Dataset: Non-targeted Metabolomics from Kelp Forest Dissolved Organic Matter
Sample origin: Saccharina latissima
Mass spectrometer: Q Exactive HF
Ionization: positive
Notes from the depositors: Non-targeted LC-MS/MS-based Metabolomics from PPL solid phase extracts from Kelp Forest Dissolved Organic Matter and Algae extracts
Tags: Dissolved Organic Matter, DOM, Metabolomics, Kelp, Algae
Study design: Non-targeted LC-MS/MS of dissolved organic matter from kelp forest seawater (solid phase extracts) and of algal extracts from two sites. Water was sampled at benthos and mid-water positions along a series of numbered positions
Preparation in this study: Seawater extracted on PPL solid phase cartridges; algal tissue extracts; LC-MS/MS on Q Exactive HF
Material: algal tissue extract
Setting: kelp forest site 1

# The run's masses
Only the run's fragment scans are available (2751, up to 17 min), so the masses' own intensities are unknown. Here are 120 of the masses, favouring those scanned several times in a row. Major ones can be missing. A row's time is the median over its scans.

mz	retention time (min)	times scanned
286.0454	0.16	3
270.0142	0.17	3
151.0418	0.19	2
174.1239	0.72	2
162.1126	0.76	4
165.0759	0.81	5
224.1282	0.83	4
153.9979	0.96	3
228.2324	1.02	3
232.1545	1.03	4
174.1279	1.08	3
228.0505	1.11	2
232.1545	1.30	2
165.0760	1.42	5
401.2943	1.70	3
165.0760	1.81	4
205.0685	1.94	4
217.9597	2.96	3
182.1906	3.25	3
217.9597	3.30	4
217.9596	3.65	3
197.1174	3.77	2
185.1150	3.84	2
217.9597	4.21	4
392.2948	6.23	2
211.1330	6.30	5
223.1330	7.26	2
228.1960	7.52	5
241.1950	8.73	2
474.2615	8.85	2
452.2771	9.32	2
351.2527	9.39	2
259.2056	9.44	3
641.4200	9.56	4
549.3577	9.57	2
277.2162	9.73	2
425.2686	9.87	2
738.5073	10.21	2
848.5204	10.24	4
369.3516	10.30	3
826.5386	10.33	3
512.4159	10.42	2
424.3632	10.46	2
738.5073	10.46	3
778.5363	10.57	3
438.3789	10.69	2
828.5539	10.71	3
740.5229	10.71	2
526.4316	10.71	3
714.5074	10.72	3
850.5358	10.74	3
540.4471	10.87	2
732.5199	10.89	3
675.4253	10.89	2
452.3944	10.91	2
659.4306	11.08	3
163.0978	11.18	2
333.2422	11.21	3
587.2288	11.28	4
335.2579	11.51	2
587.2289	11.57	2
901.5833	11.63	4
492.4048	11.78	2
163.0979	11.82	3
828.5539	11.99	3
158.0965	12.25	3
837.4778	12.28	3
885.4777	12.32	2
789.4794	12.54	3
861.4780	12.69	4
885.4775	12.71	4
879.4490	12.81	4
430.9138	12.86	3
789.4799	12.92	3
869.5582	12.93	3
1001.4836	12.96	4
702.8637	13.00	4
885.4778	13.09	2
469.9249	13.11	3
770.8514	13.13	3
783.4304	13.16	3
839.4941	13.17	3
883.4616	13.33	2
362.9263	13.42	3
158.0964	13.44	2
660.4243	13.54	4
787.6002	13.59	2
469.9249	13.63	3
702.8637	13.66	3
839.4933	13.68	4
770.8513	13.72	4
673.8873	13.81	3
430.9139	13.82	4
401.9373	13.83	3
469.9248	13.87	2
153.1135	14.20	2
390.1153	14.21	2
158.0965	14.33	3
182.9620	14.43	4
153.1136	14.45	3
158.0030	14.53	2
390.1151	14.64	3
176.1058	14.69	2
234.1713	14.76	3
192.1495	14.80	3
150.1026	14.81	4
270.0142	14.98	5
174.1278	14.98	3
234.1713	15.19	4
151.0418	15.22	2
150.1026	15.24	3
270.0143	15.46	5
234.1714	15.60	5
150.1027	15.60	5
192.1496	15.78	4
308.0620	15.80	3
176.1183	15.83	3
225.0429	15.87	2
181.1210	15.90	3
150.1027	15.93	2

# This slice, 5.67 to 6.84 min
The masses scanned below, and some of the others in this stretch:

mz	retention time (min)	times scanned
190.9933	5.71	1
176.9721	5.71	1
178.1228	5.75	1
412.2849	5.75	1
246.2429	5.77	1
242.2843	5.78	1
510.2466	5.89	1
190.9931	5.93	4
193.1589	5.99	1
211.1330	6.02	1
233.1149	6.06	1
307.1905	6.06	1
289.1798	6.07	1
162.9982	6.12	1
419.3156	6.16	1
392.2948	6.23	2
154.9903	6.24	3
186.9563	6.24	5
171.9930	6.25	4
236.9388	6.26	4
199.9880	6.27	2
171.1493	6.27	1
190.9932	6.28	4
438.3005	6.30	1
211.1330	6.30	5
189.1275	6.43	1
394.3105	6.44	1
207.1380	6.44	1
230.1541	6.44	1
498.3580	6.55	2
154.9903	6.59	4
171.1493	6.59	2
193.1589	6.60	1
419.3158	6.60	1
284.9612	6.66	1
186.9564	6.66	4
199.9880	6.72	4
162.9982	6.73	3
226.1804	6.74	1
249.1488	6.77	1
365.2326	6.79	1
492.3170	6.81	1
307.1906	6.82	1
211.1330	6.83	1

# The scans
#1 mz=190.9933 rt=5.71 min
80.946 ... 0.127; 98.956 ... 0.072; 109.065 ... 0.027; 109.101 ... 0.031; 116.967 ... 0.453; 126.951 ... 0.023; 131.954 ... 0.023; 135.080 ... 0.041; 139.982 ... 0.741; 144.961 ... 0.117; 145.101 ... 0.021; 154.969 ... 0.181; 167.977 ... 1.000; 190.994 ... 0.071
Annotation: Reads as inorganic or metal-containing ion. Estimated probability 0.80.

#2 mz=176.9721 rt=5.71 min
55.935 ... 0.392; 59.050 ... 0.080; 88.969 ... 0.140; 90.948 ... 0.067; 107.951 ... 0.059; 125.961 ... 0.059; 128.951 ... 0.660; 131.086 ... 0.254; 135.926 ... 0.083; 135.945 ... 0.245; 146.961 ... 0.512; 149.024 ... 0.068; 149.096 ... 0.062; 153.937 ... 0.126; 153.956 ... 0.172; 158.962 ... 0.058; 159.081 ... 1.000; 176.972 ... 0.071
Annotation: Reads as inorganic or metal-containing ion. Estimated probability 0.80.

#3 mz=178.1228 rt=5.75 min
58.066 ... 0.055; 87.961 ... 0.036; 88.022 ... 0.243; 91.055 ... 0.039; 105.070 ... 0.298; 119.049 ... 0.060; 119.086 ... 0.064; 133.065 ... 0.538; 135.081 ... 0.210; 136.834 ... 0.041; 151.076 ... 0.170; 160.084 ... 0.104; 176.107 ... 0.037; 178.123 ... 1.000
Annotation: The ion is C11H16NO+. Estimated probability 0.99.
Peaks:
- 58.066 = C3H8N+
- 91.055 = C7H7+ (loss of C4H9NO)
- 105.070 = C8H9+ (loss of C3H7NO)
- 119.049 = C8H7O+ (loss of C3H9N)
- 119.086 = C9H11+ (loss of C2H5NO)
- 133.065 = C9H9O+ (loss of C2H7N)
- 135.081 = C9H11O+ (loss of C2H5N)
- 178.123 = C11H16NO+ precursor

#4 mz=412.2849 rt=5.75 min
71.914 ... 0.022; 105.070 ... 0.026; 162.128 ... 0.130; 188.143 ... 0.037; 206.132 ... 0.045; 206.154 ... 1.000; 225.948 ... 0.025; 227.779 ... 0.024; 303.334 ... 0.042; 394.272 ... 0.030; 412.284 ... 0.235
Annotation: The ion is C26H38NO3+. Estimated probability 1.00.
Peaks:
- 162.128 = C11H16N+
- 206.154 = C13H20NO+
- 412.284 = C26H38NO3+ precursor

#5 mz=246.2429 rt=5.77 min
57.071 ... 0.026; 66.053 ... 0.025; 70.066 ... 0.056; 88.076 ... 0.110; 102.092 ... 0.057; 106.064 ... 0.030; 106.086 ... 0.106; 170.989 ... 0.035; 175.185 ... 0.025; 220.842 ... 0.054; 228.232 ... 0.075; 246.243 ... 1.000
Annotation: The ion is C14H32NO2+. Estimated probability 1.00.
Peaks:
- 57.071 = C4H9+
- 228.232 = C14H30NO+ (loss of H2O)
- 246.243 = C14H32NO2+ precursor

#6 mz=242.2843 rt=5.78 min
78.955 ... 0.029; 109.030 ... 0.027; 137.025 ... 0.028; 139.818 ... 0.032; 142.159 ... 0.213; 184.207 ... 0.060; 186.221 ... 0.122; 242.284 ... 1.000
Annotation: [M]+ of C16H36N, probably Tetrabutylammonium, CCCC[N+](CCCC)(CCCC)CCCC. Estimated probability 0.90. Likely class: Organonitrogen compounds. A better scan would help confirm this.
Peaks:
- 142.159 = C9H20N+
- 184.207 = C12H26N+ (loss of C4H10)
- 242.284 = C16H36N+ precursor
Candidates for C16H36N [M]+, with the chance of each:
- Tetrabutylammonium, CCCC[N+](CCCC)(CCCC)CCCC: 90%
- other: 10%

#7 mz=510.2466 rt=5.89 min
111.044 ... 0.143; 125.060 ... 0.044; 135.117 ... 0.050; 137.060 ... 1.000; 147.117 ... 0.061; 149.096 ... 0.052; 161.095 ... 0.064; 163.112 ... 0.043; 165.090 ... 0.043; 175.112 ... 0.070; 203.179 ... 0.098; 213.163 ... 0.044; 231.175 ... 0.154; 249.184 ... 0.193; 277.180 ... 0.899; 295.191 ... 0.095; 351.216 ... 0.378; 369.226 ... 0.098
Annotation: Fragments with one fitting formula: 147.117 C11H15+, 135.117 C10H15+, 111.044 C6H7O2+.

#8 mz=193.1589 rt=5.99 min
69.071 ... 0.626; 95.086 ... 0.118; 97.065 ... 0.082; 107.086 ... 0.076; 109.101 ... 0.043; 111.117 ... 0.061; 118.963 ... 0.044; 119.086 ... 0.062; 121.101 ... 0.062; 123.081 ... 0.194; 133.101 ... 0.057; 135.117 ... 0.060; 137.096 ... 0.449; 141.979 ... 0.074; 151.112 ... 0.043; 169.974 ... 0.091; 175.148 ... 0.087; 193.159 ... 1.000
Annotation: [M+H]+ of C13H20O; best candidate, uncertain: Ionone, CC(=O)C=CC1C(C)=CCCC1(C)C. Estimated probability 0.56.
Peaks:
- 69.071 = C5H9+
- 95.086 = C7H11+ (loss of C6H10O)
- 97.065 = C6H9O+ (loss of C7H12)
- 107.086 = C8H11+ (loss of C5H10O)
- 109.101 = C8H13+ (loss of C5H8O)
- 111.117 = C8H15+ (loss of C5H6O)
- 119.086 = C9H11+ (loss of C4H10O)
- 121.101 = C9H13+ (loss of C4H8O)
- 123.081 = C8H11O+ (loss of C5H10)
- 133.101 = C10H13+ (loss of C3H8O)
- 135.117 = C10H15+ (loss of C3H6O)
- 137.096 = C9H13O+ (loss of C4H8)
- 151.112 = C10H15O+ (loss of C3H6)
- 175.148 = C13H19+ (loss of H2O)
- 193.159 = C13H21O+ precursor
Candidates for C13H20O [M+H]+, with the chance of each:
- Ionone, CC(=O)C=CC1C(C)=CCCC1(C)C: 56%
- Cycloionone, CC1=CC=C2C(C)(C)CCCC2(C)O1: 6%
- other: 38%

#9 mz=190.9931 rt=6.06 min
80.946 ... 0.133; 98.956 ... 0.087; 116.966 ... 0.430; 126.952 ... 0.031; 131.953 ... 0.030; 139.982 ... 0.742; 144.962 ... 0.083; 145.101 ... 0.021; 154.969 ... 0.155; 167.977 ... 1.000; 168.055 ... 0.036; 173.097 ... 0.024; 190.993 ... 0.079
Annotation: Reads as inorganic or metal-containing ion. Estimated probability 0.80.

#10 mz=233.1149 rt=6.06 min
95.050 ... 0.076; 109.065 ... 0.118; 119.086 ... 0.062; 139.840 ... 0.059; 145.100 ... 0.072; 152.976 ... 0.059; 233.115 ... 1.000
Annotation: Best ion formula, uncertain: C12H18NaO3+. Estimated probability 0.74.
Peaks:
- 95.050 = C6H7O+
- 109.065 = C7H9O+
- 119.086 = C9H11+
- 233.115 = C12H18NaO3+ precursor
Candidates for C12H18O3 [M+Na]+, with the chance of each:
- (4-oxo-5-pentylcyclopent-2-en-1-yl) acetate, CCCCCC1C(=O)C=CC1OC(C)=O: 6%
- CC(=O)OC1C(O)C2C=CC1(C)C2(C)C (in silico): 4%
- other: 90%

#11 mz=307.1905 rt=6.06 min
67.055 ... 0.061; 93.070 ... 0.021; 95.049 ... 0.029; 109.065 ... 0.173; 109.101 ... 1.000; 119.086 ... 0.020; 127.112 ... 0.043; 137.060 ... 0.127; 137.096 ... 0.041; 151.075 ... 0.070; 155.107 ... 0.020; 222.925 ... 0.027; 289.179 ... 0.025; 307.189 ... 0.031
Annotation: The ion is C18H27O4+. Estimated probability 0.99.
Peaks:
- 67.055 = C5H7+
- 109.065 = C7H9O+
- 109.101 = C8H13+
- 127.112 = C8H15O+
- 137.060 = C8H9O2+
- 137.096 = C9H13O+
- 151.075 = C9H11O2+
- 307.189 = C18H27O4+ precursor

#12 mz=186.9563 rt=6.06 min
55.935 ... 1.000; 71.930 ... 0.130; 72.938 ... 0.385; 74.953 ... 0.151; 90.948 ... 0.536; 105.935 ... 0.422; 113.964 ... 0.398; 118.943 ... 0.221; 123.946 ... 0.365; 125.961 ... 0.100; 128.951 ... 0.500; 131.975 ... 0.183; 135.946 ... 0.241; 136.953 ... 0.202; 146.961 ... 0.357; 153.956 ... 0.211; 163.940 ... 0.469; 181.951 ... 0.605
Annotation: Reads as inorganic or metal-containing ion. Estimated probability 0.80.

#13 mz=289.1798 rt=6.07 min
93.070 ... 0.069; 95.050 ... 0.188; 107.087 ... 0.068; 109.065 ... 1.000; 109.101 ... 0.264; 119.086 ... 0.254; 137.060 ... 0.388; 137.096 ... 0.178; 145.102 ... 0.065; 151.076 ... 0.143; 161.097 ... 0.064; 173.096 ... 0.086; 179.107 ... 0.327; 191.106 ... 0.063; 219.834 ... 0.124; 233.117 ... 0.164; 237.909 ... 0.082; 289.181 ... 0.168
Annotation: The ion is C18H25O3+. Estimated probability 1.00.
Peaks:
- 93.070 = C7H9+
- 95.050 = C6H7O+
- 107.087 = C8H11+
- 109.065 = C7H9O+
- 109.101 = C8H13+
- 119.086 = C9H11+
- 137.060 = C8H9O2+
- 137.096 = C9H13O+
- 145.102 = C11H13+
- 151.076 = C9H11O2+
- 161.097 = C11H13O+
- 173.096 = C12H13O+
- 179.107 = C11H15O2+
- 233.117 = C14H17O3+ (loss of C4H8)
- 289.181 = C18H25O3+ precursor

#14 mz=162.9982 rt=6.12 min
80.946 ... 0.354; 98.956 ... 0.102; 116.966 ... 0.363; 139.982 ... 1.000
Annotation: Reads as inorganic or metal-containing ion. Estimated probability 0.80.

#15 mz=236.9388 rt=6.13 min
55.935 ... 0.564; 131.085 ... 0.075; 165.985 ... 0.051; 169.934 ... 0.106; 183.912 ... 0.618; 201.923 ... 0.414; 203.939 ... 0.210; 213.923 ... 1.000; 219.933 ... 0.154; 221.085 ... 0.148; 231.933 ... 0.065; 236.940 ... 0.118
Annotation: Reads as inorganic or metal-containing ion. Estimated probability 0.80.

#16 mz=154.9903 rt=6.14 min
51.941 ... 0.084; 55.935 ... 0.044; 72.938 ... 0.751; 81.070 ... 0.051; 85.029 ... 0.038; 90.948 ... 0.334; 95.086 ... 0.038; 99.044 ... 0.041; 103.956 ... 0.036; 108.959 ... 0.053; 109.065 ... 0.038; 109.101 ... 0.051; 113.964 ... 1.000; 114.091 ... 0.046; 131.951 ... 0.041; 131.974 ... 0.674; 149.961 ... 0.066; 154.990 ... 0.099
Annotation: Reads as inorganic or metal-containing ion. Estimated probability 0.80.

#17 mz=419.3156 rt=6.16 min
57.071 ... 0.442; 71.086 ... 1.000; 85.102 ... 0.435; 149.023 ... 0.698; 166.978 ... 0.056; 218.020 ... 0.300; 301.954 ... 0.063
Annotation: C26H43O4+; most likely C26H42O4 as [M+H]+. No structure assigned. Estimated probability 0.96. Likely class: Benzene and substituted derivatives.
Peaks:
- 57.071 = C4H9+
- 71.086 = C5H11+
- 85.102 = C6H13+
- 149.023 = C8H5O3+

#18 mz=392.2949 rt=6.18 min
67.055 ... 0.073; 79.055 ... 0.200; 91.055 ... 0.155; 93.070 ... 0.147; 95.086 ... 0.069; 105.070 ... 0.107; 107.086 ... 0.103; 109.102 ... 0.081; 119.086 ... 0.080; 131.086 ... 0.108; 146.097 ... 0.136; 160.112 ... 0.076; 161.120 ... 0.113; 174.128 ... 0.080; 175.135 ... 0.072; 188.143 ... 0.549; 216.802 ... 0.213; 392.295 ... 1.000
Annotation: The ion is C27H38NO+. Estimated probability 1.00.
Peaks:
- 67.055 = C5H7+
- 79.055 = C6H7+
- 91.055 = C7H7+
- 93.070 = C7H9+
- 95.086 = C7H11+
- 105.070 = C8H9+
- 107.086 = C8H11+
- 109.102 = C8H13+
- 119.086 = C9H11+
- 131.086 = C10H11+
- 146.097 = C10H12N+
- 160.112 = C11H14N+
- 161.120 = C11H15N+•
- 174.128 = C12H16N+
- 175.135 = C12H17N+•
- 188.143 = C13H18N+
- 392.295 = C27H38NO+ precursor

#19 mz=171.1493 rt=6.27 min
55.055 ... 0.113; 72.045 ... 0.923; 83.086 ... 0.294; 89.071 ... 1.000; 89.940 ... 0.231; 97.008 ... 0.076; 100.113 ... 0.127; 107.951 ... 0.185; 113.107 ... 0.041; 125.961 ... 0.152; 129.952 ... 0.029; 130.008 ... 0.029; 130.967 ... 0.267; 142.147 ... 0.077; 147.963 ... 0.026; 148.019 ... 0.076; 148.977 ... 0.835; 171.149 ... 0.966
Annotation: Tentatively 3-Cyclohexyl-1,1-dimethylurea, CN(C)C(=O)NC1CCCCC1 or a related isomer (C9H18N2O, [M+H]+). Estimated probability 0.57.
Peaks:
- 55.055 = C4H7+
- 72.045 = C3H6NO+ (loss of C6H13N)
- 83.086 = C6H11+ (loss of C3H8N2O)
- 89.071 = C3H9N2O+ (loss of C6H10)
- 100.113 = C6H14N+ (loss of C3H5NO)
- 113.107 = C6H13N2+ (loss of C3H6O)
- 171.149 = C9H19N2O+ precursor
Candidates for C9H18N2O [M+H]+, with the chance of each:
- 3-Cyclohexyl-1,1-dimethylurea, CN(C)C(=O)NC1CCCCC1: 48%
- other: 52%

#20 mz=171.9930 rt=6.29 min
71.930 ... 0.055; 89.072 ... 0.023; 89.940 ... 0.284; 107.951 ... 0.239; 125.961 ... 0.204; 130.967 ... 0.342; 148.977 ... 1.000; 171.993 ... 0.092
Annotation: Reads as inorganic or metal-containing ion. Estimated probability 0.80.

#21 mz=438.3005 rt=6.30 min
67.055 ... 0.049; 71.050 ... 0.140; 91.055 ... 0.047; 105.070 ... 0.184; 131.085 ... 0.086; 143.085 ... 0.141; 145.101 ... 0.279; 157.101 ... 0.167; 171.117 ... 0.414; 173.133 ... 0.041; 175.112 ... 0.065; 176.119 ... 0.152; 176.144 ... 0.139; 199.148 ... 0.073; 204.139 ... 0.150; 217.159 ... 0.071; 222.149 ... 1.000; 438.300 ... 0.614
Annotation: The ion is C28H40NO3+. Estimated probability 0.96.
Peaks:
- 67.055 = C5H7+
- 71.050 = C4H7O+
- 91.055 = C7H7+
- 105.070 = C8H9+
- 131.085 = C10H11+
- 143.085 = C11H11+
- 145.101 = C11H13+
- 157.101 = C12H13+
- 171.117 = C13H15+
- 173.133 = C13H17+
- 175.112 = C12H15O+
- 176.119 = C12H16O+•
- 176.144 = C12H18N+
- 199.148 = C15H19+
- 204.139 = C13H18NO+
- 217.159 = C15H21O+
- 222.149 = C13H20NO2+
- 438.300 = C28H40NO3+ precursor

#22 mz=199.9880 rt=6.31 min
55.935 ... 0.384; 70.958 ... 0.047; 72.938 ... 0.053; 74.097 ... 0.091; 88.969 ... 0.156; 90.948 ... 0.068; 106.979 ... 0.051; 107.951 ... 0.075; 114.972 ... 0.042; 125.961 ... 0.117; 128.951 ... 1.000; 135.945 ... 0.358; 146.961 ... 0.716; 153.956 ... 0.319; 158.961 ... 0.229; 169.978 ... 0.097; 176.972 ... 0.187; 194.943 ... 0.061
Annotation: Reads as inorganic or metal-containing ion. Estimated probability 0.80.

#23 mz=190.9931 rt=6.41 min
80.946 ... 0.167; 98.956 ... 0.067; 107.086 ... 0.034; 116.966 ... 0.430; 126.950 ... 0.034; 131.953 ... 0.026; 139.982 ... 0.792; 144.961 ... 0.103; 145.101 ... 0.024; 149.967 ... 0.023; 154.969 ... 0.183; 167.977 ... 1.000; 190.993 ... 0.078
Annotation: Reads as inorganic or metal-containing ion. Estimated probability 0.80.

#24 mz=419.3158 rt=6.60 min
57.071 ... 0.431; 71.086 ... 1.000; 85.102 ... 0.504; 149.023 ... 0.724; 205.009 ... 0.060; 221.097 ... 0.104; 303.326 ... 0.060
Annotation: C26H43O4+; most likely C26H42O4 as [M+H]+. No structure assigned. Estimated probability 0.97. Likely class: Benzene and substituted derivatives.
Peaks:
- 57.071 = C4H9+
- 71.086 = C5H11+
- 85.102 = C6H13+
- 149.023 = C8H5O3+

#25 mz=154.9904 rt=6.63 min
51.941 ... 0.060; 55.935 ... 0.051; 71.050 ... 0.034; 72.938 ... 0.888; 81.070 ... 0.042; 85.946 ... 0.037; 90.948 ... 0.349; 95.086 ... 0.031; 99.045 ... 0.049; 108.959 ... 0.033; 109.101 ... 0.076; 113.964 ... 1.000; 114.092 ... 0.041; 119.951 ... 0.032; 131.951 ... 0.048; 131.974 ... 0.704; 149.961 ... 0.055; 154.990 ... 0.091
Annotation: Reads as inorganic or metal-containing ion. Estimated probability 0.80.

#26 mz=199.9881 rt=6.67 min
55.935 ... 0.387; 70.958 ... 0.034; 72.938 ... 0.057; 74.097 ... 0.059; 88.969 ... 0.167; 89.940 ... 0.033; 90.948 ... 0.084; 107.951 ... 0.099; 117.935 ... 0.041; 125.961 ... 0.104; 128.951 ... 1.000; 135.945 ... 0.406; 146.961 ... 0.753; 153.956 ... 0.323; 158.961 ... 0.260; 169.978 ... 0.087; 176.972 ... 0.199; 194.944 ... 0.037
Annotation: Reads as inorganic or metal-containing ion. Estimated probability 0.80.

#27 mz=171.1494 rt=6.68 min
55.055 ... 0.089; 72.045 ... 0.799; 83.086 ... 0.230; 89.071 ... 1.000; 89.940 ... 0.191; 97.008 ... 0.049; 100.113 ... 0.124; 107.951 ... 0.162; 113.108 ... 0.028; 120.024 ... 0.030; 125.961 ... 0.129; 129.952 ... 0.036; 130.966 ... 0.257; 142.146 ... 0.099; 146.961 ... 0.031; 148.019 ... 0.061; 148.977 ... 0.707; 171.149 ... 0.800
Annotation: [M+H]+ of C9H18N2O; best candidate, uncertain: 3-Cyclohexyl-1,1-dimethylurea, CN(C)C(=O)NC1CCCCC1. Estimated probability 0.59.
Peaks:
- 55.055 = C4H7+
- 72.045 = C3H6NO+ (loss of C6H13N)
- 83.086 = C6H11+ (loss of C3H8N2O)
- 89.071 = C3H9N2O+ (loss of C6H10)
- 100.113 = C6H14N+ (loss of C3H5NO)
- 171.149 = C9H19N2O+ precursor
Candidates for C9H18N2O [M+H]+, with the chance of each:
- 3-Cyclohexyl-1,1-dimethylurea, CN(C)C(=O)NC1CCCCC1: 59%
- other: 41%

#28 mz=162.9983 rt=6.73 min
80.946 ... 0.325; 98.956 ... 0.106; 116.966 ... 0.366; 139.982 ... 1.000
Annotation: Reads as inorganic or metal-containing ion. Estimated probability 0.80.

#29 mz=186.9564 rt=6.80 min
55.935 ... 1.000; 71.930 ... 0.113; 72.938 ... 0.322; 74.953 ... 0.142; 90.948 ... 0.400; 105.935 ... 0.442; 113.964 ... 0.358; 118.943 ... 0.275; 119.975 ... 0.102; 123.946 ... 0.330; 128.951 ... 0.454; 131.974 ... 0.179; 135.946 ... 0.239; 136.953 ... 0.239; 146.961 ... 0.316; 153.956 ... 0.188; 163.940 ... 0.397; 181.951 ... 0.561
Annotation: Reads as inorganic or metal-containing ion. Estimated probability 0.80.

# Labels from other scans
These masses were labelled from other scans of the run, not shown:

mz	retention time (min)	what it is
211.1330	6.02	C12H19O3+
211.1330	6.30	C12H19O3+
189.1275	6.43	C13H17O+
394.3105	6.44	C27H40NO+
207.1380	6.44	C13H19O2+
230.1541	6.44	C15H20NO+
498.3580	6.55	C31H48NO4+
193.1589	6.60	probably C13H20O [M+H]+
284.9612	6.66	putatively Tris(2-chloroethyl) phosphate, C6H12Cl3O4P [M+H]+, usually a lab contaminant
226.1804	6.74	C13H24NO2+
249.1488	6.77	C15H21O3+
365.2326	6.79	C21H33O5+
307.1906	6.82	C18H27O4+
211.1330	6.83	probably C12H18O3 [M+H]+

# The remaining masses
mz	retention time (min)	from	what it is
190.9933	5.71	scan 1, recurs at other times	probably an inorganic or metal-containing ion (perhaps background, or a peak's tail)
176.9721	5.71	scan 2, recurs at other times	probably an inorganic or metal-containing ion (perhaps background, or a peak's tail)
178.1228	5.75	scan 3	C11H16NO+
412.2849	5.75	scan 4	C26H38NO3+
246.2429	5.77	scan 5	C14H32NO2+
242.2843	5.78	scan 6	likely Tetrabutylammonium, C16H36N [M]+, usually a lab contaminant
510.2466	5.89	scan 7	no label
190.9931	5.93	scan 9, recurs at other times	probably an inorganic or metal-containing ion (perhaps background, or a peak's tail)
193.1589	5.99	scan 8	tentatively Ionone, C13H20O [M+H]+
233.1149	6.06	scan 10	tentatively C12H18NaO3+
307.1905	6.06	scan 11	C18H27O4+
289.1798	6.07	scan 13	C18H25O3+
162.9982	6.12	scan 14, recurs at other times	probably an inorganic or metal-containing ion (perhaps background, or a peak's tail)
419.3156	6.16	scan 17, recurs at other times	probably C26H42O4 [M+H]+ (perhaps background, or a peak's tail)
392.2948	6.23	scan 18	C27H38NO+
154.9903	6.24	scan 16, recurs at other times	probably an inorganic or metal-containing ion (perhaps background, or a peak's tail)
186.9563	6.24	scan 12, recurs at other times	probably an inorganic or metal-containing ion (perhaps background, or a peak's tail)
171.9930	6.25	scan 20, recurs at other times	probably an inorganic or metal-containing ion (perhaps background, or a peak's tail)
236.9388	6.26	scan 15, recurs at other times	probably an inorganic or metal-containing ion (perhaps background, or a peak's tail)
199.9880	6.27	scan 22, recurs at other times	probably an inorganic or metal-containing ion (perhaps background, or a peak's tail)
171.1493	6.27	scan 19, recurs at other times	tentatively 3-Cyclohexyl-1,1-dimethylurea or an isomer, C9H18N2O [M+H]+ (perhaps background, or a peak's tail)
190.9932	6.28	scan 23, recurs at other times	probably an inorganic or metal-containing ion (perhaps background, or a peak's tail)
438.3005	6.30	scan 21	C28H40NO3+
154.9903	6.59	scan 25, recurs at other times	probably an inorganic or metal-containing ion (perhaps background, or a peak's tail)
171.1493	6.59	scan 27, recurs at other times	tentatively 3-Cyclohexyl-1,1-dimethylurea, C9H18N2O [M+H]+ (perhaps background, or a peak's tail)
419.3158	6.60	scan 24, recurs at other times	probably C26H42O4 [M+H]+ (perhaps background, or a peak's tail)
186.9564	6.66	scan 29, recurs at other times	probably an inorganic or metal-containing ion (perhaps background, or a peak's tail)
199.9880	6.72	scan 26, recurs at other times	probably an inorganic or metal-containing ion (perhaps background, or a peak's tail)
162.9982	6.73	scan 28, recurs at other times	probably an inorganic or metal-containing ion (perhaps background, or a peak's tail)
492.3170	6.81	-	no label